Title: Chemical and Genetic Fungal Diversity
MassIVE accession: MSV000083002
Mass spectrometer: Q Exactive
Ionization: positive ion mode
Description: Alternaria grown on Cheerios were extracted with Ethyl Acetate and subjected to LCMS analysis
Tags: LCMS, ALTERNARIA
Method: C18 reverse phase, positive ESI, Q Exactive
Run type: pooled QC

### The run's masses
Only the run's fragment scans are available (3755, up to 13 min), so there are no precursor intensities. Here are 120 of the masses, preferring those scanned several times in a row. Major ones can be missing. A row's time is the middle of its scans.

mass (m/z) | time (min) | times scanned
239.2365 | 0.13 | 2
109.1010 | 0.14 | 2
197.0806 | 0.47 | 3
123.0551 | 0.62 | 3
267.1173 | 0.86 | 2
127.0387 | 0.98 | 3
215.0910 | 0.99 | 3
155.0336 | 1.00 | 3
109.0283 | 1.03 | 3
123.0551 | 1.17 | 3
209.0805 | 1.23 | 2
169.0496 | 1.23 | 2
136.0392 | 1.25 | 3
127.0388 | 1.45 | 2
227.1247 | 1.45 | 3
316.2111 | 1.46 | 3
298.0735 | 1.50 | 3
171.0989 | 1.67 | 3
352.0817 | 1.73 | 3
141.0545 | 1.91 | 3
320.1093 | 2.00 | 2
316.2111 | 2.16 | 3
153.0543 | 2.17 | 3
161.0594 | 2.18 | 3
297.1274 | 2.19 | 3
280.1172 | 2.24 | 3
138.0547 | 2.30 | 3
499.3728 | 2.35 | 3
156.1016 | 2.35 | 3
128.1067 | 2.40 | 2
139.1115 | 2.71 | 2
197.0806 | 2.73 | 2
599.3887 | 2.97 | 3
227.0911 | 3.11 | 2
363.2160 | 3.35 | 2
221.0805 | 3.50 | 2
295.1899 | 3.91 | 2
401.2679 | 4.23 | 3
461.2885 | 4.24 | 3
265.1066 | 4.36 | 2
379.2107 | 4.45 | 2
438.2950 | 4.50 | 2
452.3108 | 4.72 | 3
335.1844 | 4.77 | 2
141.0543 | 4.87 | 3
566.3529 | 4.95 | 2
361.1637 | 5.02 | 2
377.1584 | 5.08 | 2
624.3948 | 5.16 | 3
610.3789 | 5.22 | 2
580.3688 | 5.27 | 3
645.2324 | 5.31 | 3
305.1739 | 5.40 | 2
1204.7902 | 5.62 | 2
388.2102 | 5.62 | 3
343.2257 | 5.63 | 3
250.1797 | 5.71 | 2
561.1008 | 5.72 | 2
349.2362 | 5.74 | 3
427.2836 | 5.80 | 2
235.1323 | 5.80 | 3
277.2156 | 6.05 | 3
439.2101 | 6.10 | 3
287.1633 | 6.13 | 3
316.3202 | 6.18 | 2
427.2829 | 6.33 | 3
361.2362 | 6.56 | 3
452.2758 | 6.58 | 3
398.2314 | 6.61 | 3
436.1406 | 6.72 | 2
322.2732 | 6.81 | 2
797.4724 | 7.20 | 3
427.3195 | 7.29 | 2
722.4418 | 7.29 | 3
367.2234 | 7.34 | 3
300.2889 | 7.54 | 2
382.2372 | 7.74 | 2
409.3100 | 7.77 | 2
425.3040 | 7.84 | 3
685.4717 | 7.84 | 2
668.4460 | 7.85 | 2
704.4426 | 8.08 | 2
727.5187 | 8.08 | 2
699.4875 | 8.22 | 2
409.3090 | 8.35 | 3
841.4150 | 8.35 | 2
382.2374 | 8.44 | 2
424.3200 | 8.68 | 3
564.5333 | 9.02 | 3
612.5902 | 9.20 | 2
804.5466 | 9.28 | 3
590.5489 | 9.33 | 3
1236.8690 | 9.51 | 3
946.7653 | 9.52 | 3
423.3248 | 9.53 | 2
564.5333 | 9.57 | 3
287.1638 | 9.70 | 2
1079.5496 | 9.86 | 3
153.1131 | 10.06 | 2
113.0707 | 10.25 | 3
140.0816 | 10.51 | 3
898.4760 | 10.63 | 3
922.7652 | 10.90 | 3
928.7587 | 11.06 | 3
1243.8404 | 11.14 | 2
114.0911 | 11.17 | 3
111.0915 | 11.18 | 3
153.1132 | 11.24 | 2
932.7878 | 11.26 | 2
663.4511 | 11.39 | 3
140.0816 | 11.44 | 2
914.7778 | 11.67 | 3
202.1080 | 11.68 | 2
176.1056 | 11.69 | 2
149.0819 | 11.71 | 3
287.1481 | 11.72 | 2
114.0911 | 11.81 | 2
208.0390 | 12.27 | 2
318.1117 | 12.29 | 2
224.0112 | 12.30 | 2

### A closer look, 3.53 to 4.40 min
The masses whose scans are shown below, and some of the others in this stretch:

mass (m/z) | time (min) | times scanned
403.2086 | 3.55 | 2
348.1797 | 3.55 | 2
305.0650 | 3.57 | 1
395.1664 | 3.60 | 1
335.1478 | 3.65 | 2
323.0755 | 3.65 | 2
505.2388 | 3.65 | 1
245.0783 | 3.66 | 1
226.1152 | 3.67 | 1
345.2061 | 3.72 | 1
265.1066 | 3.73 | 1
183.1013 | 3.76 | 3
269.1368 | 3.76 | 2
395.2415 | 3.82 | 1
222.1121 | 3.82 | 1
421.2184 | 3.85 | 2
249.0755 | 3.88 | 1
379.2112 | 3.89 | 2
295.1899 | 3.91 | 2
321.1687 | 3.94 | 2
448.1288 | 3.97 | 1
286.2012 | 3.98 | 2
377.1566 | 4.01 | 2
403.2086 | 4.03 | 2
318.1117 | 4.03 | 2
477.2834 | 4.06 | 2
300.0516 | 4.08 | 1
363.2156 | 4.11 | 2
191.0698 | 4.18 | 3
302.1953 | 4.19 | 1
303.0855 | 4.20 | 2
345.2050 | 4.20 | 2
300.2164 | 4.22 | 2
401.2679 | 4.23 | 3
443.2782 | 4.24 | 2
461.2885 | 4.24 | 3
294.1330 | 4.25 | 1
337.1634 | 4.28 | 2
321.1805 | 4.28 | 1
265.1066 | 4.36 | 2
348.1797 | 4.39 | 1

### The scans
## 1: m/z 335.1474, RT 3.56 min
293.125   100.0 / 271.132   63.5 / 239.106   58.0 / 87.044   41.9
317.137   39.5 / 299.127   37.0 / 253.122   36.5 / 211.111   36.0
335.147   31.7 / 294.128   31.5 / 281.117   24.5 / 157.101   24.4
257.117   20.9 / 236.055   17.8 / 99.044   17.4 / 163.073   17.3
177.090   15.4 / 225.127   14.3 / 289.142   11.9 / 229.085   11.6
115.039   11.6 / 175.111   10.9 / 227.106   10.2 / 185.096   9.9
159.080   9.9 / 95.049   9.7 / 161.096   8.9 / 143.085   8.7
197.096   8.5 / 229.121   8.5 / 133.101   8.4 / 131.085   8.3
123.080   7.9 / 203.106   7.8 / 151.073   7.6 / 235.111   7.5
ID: Ion formula C18H23O6+; adduct and structure open.
Fragment ions: 87.044: C4H7O2+ | 95.049: C6H7O+ | 99.044: C5H7O2+ | 115.039: C5H7O3+ | 123.080: C8H11O+ | 131.085: C10H11+ | 133.101: C10H13+ | 143.085: C11H11+ loss of C7H12O6 | 157.101: C12H13+ loss of C6H10O6 | 159.080: C11H11O+ loss of C7H12O5 | 161.096: C11H13O+ loss of C7H10O5 | 175.111: C12H15O+ loss of C6H8O5 | 177.090: C11H13O2+ loss of C7H10O4 | 185.096: C13H13O+ loss of C5H10O5 | 197.096: C14H13O+ loss of C4H10O5 | 203.106: C13H15O2+ loss of C5H8O4 | 211.111: C15H15O+ loss of C3H8O5 | 225.127: C16H17O+ loss of C2H6O5 | 227.106: C15H15O2+ loss of C3H8O4 | 229.085: C14H13O3+ loss of C4H10O3 | 229.121: C15H17O2+ loss of C3H6O4 | 235.111: C17H15O+ | 239.106: C16H15O2+ | 253.122: C17H17O2+ | 257.117: C16H17O3+ loss of C2H6O3 | 271.132: C17H19O3+ loss of CH2O2 + H2O | 281.117: C18H17O3+ loss of 3 H2O | 289.142: C17H21O4+ loss of CH2O2 | 299.127: C18H19O4+ loss of 2 H2O | 317.137: C18H21O5+ loss of H2O | 335.147: precursor

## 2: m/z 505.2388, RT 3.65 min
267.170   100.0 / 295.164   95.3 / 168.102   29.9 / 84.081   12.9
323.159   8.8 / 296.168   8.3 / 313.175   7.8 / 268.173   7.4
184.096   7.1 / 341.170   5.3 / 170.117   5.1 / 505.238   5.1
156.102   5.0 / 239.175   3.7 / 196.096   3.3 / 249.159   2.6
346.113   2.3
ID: Candidate ion formulas, none certain: C22H37N2O11+, score 0.66; C23H41N2O6S2+, score 0.25. Top candidate: [M+H]+ of C22H36N2O11. Assuming C22H37N2O11+: fragments: 341.170 C16H25N2O6+, 323.159 C16H23N2O5+, 313.175 C15H25N2O5+, 295.164 C15H23N2O4+, 267.170 C14H23N2O3+, 184.096 C9H14NO3+, 170.117 C9H16NO2+, 168.102 C9H14NO2+, 156.102 C8H14NO2+, 84.081 C5H10N+.

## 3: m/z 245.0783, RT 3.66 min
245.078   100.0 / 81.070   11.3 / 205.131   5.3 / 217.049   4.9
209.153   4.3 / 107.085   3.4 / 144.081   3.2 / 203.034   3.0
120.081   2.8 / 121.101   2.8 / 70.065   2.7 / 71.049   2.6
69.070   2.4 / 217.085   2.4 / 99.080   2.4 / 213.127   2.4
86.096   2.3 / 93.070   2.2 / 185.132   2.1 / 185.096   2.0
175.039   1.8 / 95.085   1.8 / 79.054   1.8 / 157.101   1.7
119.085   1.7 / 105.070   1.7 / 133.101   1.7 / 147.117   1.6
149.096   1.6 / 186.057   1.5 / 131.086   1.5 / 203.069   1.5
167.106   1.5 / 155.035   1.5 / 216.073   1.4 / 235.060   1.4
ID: Low-mass fragments fit 149.096 C10H13O+, 133.101 C10H13+, 131.086 C10H11+, 121.101 C9H13+, 119.085 C9H11+, 107.085 C8H11+, 105.070 C8H9+, 99.080 C6H11O+, 95.085 C7H11+, 93.070 C7H9+, 86.096 C5H12N+, 81.070 C6H9+, 79.054 C6H7+, 71.049 C4H7O+, 70.065 C4H8N+, 69.070 C5H9+.

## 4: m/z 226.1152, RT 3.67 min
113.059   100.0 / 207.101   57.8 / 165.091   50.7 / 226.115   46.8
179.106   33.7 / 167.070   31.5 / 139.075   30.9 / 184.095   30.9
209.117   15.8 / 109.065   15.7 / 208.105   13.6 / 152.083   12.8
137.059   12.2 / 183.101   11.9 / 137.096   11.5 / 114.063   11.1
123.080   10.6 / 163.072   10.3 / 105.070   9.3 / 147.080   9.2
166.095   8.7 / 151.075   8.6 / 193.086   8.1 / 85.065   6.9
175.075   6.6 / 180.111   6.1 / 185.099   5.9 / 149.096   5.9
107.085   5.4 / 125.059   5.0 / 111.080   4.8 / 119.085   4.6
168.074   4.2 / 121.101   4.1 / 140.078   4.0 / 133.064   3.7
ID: Likely formula C12H16O4 ([M+H]+, ion C12H17O4+). What was isolated is the M+1 isotope of that ion.

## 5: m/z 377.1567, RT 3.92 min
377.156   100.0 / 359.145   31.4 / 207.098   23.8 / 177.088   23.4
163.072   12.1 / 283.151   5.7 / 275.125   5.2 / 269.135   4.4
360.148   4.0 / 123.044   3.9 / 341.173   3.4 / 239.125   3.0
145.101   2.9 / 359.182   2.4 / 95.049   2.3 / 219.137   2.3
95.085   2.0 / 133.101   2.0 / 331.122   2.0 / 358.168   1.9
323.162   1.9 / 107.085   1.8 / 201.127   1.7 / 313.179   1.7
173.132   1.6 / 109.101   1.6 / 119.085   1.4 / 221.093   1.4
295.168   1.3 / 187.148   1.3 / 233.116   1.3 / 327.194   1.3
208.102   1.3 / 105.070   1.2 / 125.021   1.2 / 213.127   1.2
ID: Likely formula C18H26O7 ([M+Na]+, ion C18H26NaO7+).
Fragment ions: 95.049: C6H7O+ | 95.085: C7H11+ | 107.085: C8H11+ | 109.101: C8H13+ | 119.085: C9H11+ | 123.044: C7H7O2+ | 133.101: C10H13+ | 145.101: C11H13+ | 163.072: C8H12NaO2+ | 173.132: C13H17+ | 177.088: C9H14NaO2+ | 187.148: C14H19+ loss of C4H7NaO7 | 201.127: C14H17O+ loss of C4H9NaO6 | 207.098: C10H16NaO3+ loss of C8H10O4 | 219.137: C14H19O2+ loss of C4H7NaO5 | 233.116: C14H17O3+ loss of C4H9NaO4 | 239.125: C11H20NaO4+ loss of C7H6O3 | 269.135: C12H22NaO5+ loss of C6H4O2 | 275.125: C14H20NaO4+ loss of C4H6O3 | 359.145: C18H24NaO6+ loss of H2O | 377.156: precursor

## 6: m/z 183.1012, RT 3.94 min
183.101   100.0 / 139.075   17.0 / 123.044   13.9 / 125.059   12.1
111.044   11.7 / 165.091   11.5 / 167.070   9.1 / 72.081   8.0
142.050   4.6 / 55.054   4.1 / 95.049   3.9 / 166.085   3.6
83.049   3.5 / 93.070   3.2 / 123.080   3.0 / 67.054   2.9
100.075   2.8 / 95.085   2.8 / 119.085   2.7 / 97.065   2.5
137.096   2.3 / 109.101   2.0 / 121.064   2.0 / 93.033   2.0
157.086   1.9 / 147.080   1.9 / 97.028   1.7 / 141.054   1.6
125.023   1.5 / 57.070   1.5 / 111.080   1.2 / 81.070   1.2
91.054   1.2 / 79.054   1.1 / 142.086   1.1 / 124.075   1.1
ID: Likely formula C10H14O3 ([M+H]+, ion C10H15O3+).
Fragment ions: 55.054: C4H7+ loss of C6H8O3 | 57.070: C4H9+ loss of C6H6O3 | 67.054: C5H7+ loss of C5H8O3 | 79.054: C6H7+ loss of C4H8O3 | 81.070: C6H9+ loss of C4H6O3 | 83.049: C5H7O+ loss of C5H8O2 | 91.054: C7H7+ loss of C3H8O3 | 93.033: C6H5O+ loss of C4H10O2 | 93.070: C7H9+ loss of C3H6O3 | 95.049: C6H7O+ loss of C4H8O2 | 95.085: C7H11+ loss of C3H4O3 | 97.028: C5H5O2+ loss of C5H10O | 97.065: C6H9O+ loss of C4H6O2 | 109.101: C8H13+ loss of C2H2O3 | 111.044: C6H7O2+ loss of C4H8O | 111.080: C7H11O+ loss of C3H4O2 | 119.085: C9H11+ loss of CH2O2 + H2O | 121.064: C8H9O+ loss of C2H6O2 | 123.044: C7H7O2+ loss of C3H8O | 123.080: C8H11O+ loss of C2H4O2 | 125.023: C6H5O3+ loss of C4H10 | 125.059: C7H9O2+ loss of C3H6O | 137.096: C9H13O+ loss of CH2O2 | 139.075: C8H11O2+ loss of C2H4O | 141.054: C7H9O3+ loss of C3H6 | 147.080: C10H11O+ loss of 2 H2O | 157.086: C8H13O3+ loss of C2H2 | 165.091: C10H13O2+ loss of H2O | 167.070: C9H11O3+ loss of CH4 | 183.101: precursor

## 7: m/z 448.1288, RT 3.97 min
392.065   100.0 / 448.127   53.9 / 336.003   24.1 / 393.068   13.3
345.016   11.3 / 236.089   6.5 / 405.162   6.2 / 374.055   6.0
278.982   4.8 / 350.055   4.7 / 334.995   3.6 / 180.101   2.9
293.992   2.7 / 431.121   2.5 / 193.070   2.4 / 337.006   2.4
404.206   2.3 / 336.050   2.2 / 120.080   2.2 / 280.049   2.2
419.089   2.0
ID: Likely metal adduct ion.

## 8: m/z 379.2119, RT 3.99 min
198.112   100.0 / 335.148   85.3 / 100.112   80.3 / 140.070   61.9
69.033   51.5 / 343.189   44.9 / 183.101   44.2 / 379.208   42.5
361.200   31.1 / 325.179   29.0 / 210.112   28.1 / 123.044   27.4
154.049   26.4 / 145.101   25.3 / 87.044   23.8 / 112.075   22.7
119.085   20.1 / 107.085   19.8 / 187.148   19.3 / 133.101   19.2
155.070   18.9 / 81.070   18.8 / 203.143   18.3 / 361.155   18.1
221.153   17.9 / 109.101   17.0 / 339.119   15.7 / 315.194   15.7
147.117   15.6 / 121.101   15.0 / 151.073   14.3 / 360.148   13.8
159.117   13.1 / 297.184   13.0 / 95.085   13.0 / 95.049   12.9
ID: Low-mass fragments fit 159.117 C12H15+, 155.070 C8H11O3+, 154.049 C7H8NO3+, 147.117 C11H15+, 145.101 C11H13+, 140.070 C7H10NO2+, 133.101 C10H13+, 123.044 C7H7O2+, 121.101 C9H13+, 119.085 C9H11+, 112.075 C6H10NO+, 109.101 C8H13+, 107.085 C8H11+, 100.112 C6H14N+, 95.085 C7H11+, 95.049 C6H7O+, 87.044 C4H7O2+, 81.070 C6H9+, 69.033 C4H5O+.

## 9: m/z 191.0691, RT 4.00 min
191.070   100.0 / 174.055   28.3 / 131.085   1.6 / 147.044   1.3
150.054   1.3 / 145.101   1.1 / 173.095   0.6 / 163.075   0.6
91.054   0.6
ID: Best ion formula, uncertain: C11H11O3+. This scan alone may not settle the call.

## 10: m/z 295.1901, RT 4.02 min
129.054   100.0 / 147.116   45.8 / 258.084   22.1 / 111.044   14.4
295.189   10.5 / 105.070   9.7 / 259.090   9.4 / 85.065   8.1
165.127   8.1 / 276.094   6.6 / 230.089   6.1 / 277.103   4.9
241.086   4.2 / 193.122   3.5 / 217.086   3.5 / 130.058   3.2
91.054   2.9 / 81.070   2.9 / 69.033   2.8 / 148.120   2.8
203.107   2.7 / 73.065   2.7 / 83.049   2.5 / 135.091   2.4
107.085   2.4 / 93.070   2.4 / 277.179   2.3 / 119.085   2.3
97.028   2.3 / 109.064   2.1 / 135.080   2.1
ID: Likely formula C17H26O4 ([M+H]+, ion C17H27O4+).
Fragment ions: 85.065: C5H9O+ | 105.070: C8H9+ loss of C9H18O4 | 111.044: C6H7O2+ loss of C11H20O2 | 129.054: C6H9O3+ loss of C11H18O | 147.116: C11H15+ loss of C6H12O4 | 165.127: C11H17O+ loss of C6H10O3 | 295.189: precursor

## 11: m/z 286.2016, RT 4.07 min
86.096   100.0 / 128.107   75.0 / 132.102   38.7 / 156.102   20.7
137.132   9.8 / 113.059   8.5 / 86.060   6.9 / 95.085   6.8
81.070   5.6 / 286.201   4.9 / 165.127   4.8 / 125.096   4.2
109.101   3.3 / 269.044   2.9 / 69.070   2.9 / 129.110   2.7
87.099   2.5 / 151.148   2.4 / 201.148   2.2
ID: Best ion formula, uncertain: C15H28NO4+.
Fragment ions: 81.070: C6H9+ | 86.060: C4H8NO+ | 86.096: C5H12N+ | 95.085: C7H11+ loss of C8H17NO4 | 113.059: C6H9O2+ loss of C9H19NO2 | 125.096: C8H13O+ loss of C7H15NO3 | 128.107: C7H14NO+ loss of C8H14O3 | 132.102: C6H14NO2+ loss of C9H14O2 | 137.132: C10H17+ loss of C5H11NO4 | 156.102: C8H14NO2+ loss of C7H14O2 | 165.127: C11H17O+ loss of C4H11NO3 | 286.201: precursor

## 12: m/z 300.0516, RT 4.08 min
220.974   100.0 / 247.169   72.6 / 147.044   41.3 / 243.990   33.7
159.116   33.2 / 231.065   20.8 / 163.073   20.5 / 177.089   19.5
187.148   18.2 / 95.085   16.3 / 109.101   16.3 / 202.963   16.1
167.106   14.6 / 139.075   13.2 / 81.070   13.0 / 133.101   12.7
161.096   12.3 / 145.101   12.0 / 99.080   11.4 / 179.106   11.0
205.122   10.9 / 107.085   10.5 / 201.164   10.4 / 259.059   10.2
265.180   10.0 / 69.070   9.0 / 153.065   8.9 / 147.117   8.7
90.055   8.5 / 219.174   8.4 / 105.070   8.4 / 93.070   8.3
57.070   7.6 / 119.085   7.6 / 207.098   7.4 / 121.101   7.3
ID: Mass differences fit C4H8 to 243.990. Low-mass fragments fit 145.101 C11H13+, 133.101 C10H13+, 121.101 C9H13+, 119.085 C9H11+, 109.101 C8H13+, 107.085 C8H11+, 105.070 C8H9+, 99.080 C6H11O+, 95.085 C7H11+, 93.070 C7H9+, 90.055 C3H8NO2+, 81.070 C6H9+, 69.070 C5H9+, 57.070 C4H9+.

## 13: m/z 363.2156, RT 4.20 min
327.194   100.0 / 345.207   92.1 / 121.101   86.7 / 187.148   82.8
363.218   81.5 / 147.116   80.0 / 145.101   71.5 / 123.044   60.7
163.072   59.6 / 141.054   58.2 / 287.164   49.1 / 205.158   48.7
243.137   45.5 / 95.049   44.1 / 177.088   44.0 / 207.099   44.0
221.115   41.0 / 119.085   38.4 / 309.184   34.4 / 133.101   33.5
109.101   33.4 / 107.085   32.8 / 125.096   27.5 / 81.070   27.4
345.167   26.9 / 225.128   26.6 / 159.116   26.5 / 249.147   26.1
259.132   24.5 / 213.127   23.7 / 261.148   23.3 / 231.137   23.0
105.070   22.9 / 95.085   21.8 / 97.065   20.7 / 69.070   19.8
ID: Mass differences fit 2 H2O to 327.194, 3 H2O to 309.184. Low-mass fragments fit 159.116 C12H15+, 147.116 C11H15+, 145.101 C11H13+, 141.054 C7H9O3+, 133.101 C10H13+, 125.096 C8H13O+, 123.044 C7H7O2+, 121.101 C9H13+, 119.085 C9H11+, 109.101 C8H13+, 107.085 C8H11+, 105.070 C8H9+, 97.065 C6H9O+, 95.085 C7H11+, 95.049 C6H7O+, 81.070 C6H9+, 69.070 C5H9+.

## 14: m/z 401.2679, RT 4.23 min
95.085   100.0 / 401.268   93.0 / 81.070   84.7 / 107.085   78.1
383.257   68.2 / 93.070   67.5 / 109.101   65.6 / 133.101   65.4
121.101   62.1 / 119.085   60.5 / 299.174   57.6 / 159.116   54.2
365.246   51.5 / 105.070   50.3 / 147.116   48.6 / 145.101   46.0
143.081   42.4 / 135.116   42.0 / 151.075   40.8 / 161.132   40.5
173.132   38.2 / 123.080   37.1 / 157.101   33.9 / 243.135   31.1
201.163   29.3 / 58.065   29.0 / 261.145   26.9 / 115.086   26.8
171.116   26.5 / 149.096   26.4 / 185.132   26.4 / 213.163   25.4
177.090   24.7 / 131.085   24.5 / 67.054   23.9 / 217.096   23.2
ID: Mass differences fit H2O to 383.257, 2 H2O to 365.246. Low-mass fragments fit 173.132 C13H17+, 171.116 C13H15+, 161.132 C12H17+, 159.116 C12H15+, 157.101 C12H13+, 149.096 C10H13O+, 147.116 C11H15+, 145.101 C11H13+, 143.081 C6H11N2O2+, 135.116 C10H15+, 133.101 C10H13+, 131.085 C10H11+, 123.080 C8H11O+, 121.101 C9H13+, 119.085 C9H11+, 115.086 C5H11N2O+, 109.101 C8H13+, 107.085 C8H11+, 105.070 C8H9+, 95.085 C7H11+, 93.070 C7H9+, 81.070 C6H9+, 67.054 C5H7+, 58.065 C3H8N+.

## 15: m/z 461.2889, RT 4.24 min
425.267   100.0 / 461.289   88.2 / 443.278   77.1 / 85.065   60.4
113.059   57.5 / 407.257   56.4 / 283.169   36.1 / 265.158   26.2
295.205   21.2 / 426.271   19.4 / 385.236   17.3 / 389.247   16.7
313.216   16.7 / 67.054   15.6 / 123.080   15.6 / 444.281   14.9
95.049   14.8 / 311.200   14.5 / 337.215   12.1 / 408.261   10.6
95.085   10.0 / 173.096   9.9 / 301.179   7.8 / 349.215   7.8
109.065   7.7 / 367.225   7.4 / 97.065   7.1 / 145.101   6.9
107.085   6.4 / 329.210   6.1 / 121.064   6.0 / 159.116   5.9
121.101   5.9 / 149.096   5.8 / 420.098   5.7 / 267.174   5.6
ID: Likely formula C27H40O6 ([M+H]+, ion C27H41O6+).
Fragment ions: 67.054: C5H7+ | 85.065: C5H9O+ | 95.049: C6H7O+ | 95.085: C7H11+ | 97.065: C6H9O+ | 107.085: C8H11+ | 109.065: C7H9O+ | 113.059: C6H9O2+ | 121.064: C8H9O+ | 121.101: C9H13+ | 123.080: C8H11O+ | 145.101: C11H13+ | 149.096: C10H13O+ | 159.116: C12H15+ | 173.096: C12H13O+ | 267.174: C19H23O+ loss of C8H18O5 | 283.169: C19H23O2+ loss of C8H18O4 | 295.205: C21H27O+ loss of C6H14O5 | 301.179: C19H25O3+ loss of C8H16O3 | 311.200: C21H27O2+ loss of C6H14O4 | 313.216: C21H29O2+ loss of C6H12O4 | 329.210: C21H29O3+ loss of C6H12O3 | 349.215: C24H29O2+ | 367.225: C24H31O3+ | 385.236: C24H33O4+ loss of C3H8O2 | 389.247: C27H33O2+ | 407.257: C27H35O3+ loss of 3 H2O | 425.267: C27H37O4+ loss of 2 H2O | 443.278: C27H39O5+ loss of H2O | 461.289: precursor

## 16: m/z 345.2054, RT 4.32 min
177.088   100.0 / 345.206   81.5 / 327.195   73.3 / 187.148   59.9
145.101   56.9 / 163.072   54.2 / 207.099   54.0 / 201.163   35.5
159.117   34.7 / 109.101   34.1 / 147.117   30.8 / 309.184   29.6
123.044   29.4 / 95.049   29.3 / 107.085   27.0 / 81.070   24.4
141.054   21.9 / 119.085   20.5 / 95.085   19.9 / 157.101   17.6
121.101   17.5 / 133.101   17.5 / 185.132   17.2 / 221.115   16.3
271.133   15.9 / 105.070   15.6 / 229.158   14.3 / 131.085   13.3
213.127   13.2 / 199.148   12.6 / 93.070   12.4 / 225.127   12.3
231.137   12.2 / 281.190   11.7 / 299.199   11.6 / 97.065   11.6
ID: Ion formula C21H29O4+; adduct and structure open.
Fragment ions: 81.070: C6H9+ | 93.070: C7H9+ | 95.049: C6H7O+ | 95.085: C7H11+ | 97.065: C6H9O+ | 105.070: C8H9+ | 107.085: C8H11+ | 109.101: C8H13+ | 119.085: C9H11+ | 121.101: C9H13+ | 123.044: C7H7O2+ | 131.085: C10H11+ | 133.101: C10H13+ | 141.054: C7H9O3+ | 145.101: C11H13+ | 147.117: C11H15+ loss of C10H14O4 | 157.101: C12H13+ loss of C9H16O4 | 159.117: C12H15+ loss of C9H14O4 | 185.132: C14H17+ loss of C7H12O4 | 187.148: C14H19+ loss of C7H10O4 | 199.148: C15H19+ loss of C6H10O4 | 201.163: C15H21+ loss of C6H8O4 | 213.127: C15H17O+ loss of C6H12O3 | 225.127: C16H17O+ loss of C5H12O3 | 229.158: C16H21O+ loss of C5H8O3 | 231.137: C15H19O2+ loss of C6H10O2 | 271.133: C17H19O3+ loss of C4H10O | 281.190: C20H25O+ loss of CH2O2 + H2O | 299.199: C20H27O2+ loss of CH2O2 | 309.184: C21H25O2+ loss of 2 H2O | 327.195: C21H27O3+ loss of H2O | 345.206: precursor

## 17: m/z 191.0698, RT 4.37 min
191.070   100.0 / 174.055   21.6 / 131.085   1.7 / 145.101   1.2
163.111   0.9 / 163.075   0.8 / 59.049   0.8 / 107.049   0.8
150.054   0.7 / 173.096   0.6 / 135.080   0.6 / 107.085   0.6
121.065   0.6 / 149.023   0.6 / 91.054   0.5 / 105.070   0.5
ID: Ion formula C11H11O3+; adduct and structure open. This scan alone may not settle the call.

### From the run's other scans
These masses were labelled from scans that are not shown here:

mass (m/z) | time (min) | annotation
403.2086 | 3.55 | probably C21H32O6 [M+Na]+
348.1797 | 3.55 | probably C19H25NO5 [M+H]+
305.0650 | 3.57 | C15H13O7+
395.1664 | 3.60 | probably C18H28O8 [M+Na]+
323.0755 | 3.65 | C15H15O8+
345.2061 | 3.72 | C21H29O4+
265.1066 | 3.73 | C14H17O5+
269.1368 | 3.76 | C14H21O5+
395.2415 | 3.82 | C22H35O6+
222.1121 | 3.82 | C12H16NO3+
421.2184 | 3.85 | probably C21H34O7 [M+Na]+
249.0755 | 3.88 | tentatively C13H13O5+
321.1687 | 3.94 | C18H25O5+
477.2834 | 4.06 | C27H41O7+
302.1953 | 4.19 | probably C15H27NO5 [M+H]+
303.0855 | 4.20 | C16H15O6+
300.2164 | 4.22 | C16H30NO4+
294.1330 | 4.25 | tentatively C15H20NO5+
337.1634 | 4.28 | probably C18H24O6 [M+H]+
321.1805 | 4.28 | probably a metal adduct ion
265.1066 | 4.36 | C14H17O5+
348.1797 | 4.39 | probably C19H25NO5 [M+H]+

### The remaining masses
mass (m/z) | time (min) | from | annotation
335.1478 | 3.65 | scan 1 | C18H23O6+
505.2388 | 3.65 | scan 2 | unassigned
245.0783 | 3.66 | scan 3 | unassigned
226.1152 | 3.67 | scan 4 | perhaps an isotope peak of C12H17O4+
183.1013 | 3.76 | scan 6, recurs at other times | probably C10H14O3 [M+H]+ (perhaps background, or a peak's tail)
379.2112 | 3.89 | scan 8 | unassigned
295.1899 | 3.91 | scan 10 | probably C17H26O4 [M+H]+
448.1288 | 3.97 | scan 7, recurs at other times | probably a metal adduct ion (perhaps background, or a peak's tail)
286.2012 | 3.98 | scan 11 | tentatively C15H28NO4+
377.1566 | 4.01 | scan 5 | probably C18H26O7 [M+Na]+
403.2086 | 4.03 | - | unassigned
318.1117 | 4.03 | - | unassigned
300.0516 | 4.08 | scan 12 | unassigned
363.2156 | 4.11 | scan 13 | unassigned
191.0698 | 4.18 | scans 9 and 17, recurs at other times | tentatively C11H11O3+ (perhaps background, or a peak's tail)
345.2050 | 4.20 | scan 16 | C21H29O4+
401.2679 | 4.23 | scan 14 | unassigned
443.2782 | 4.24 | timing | probably [M+H-H2O]+ of the molecule that gives 461.2885 (C27H40O6)
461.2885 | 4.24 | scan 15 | probably C27H40O6 [M+H]+

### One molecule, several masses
- At 4.24 min, 2 masses probably come from one molecule, C27H40O6: 461.2885 [M+H]+ and 443.2782 [M+H-H2O]+.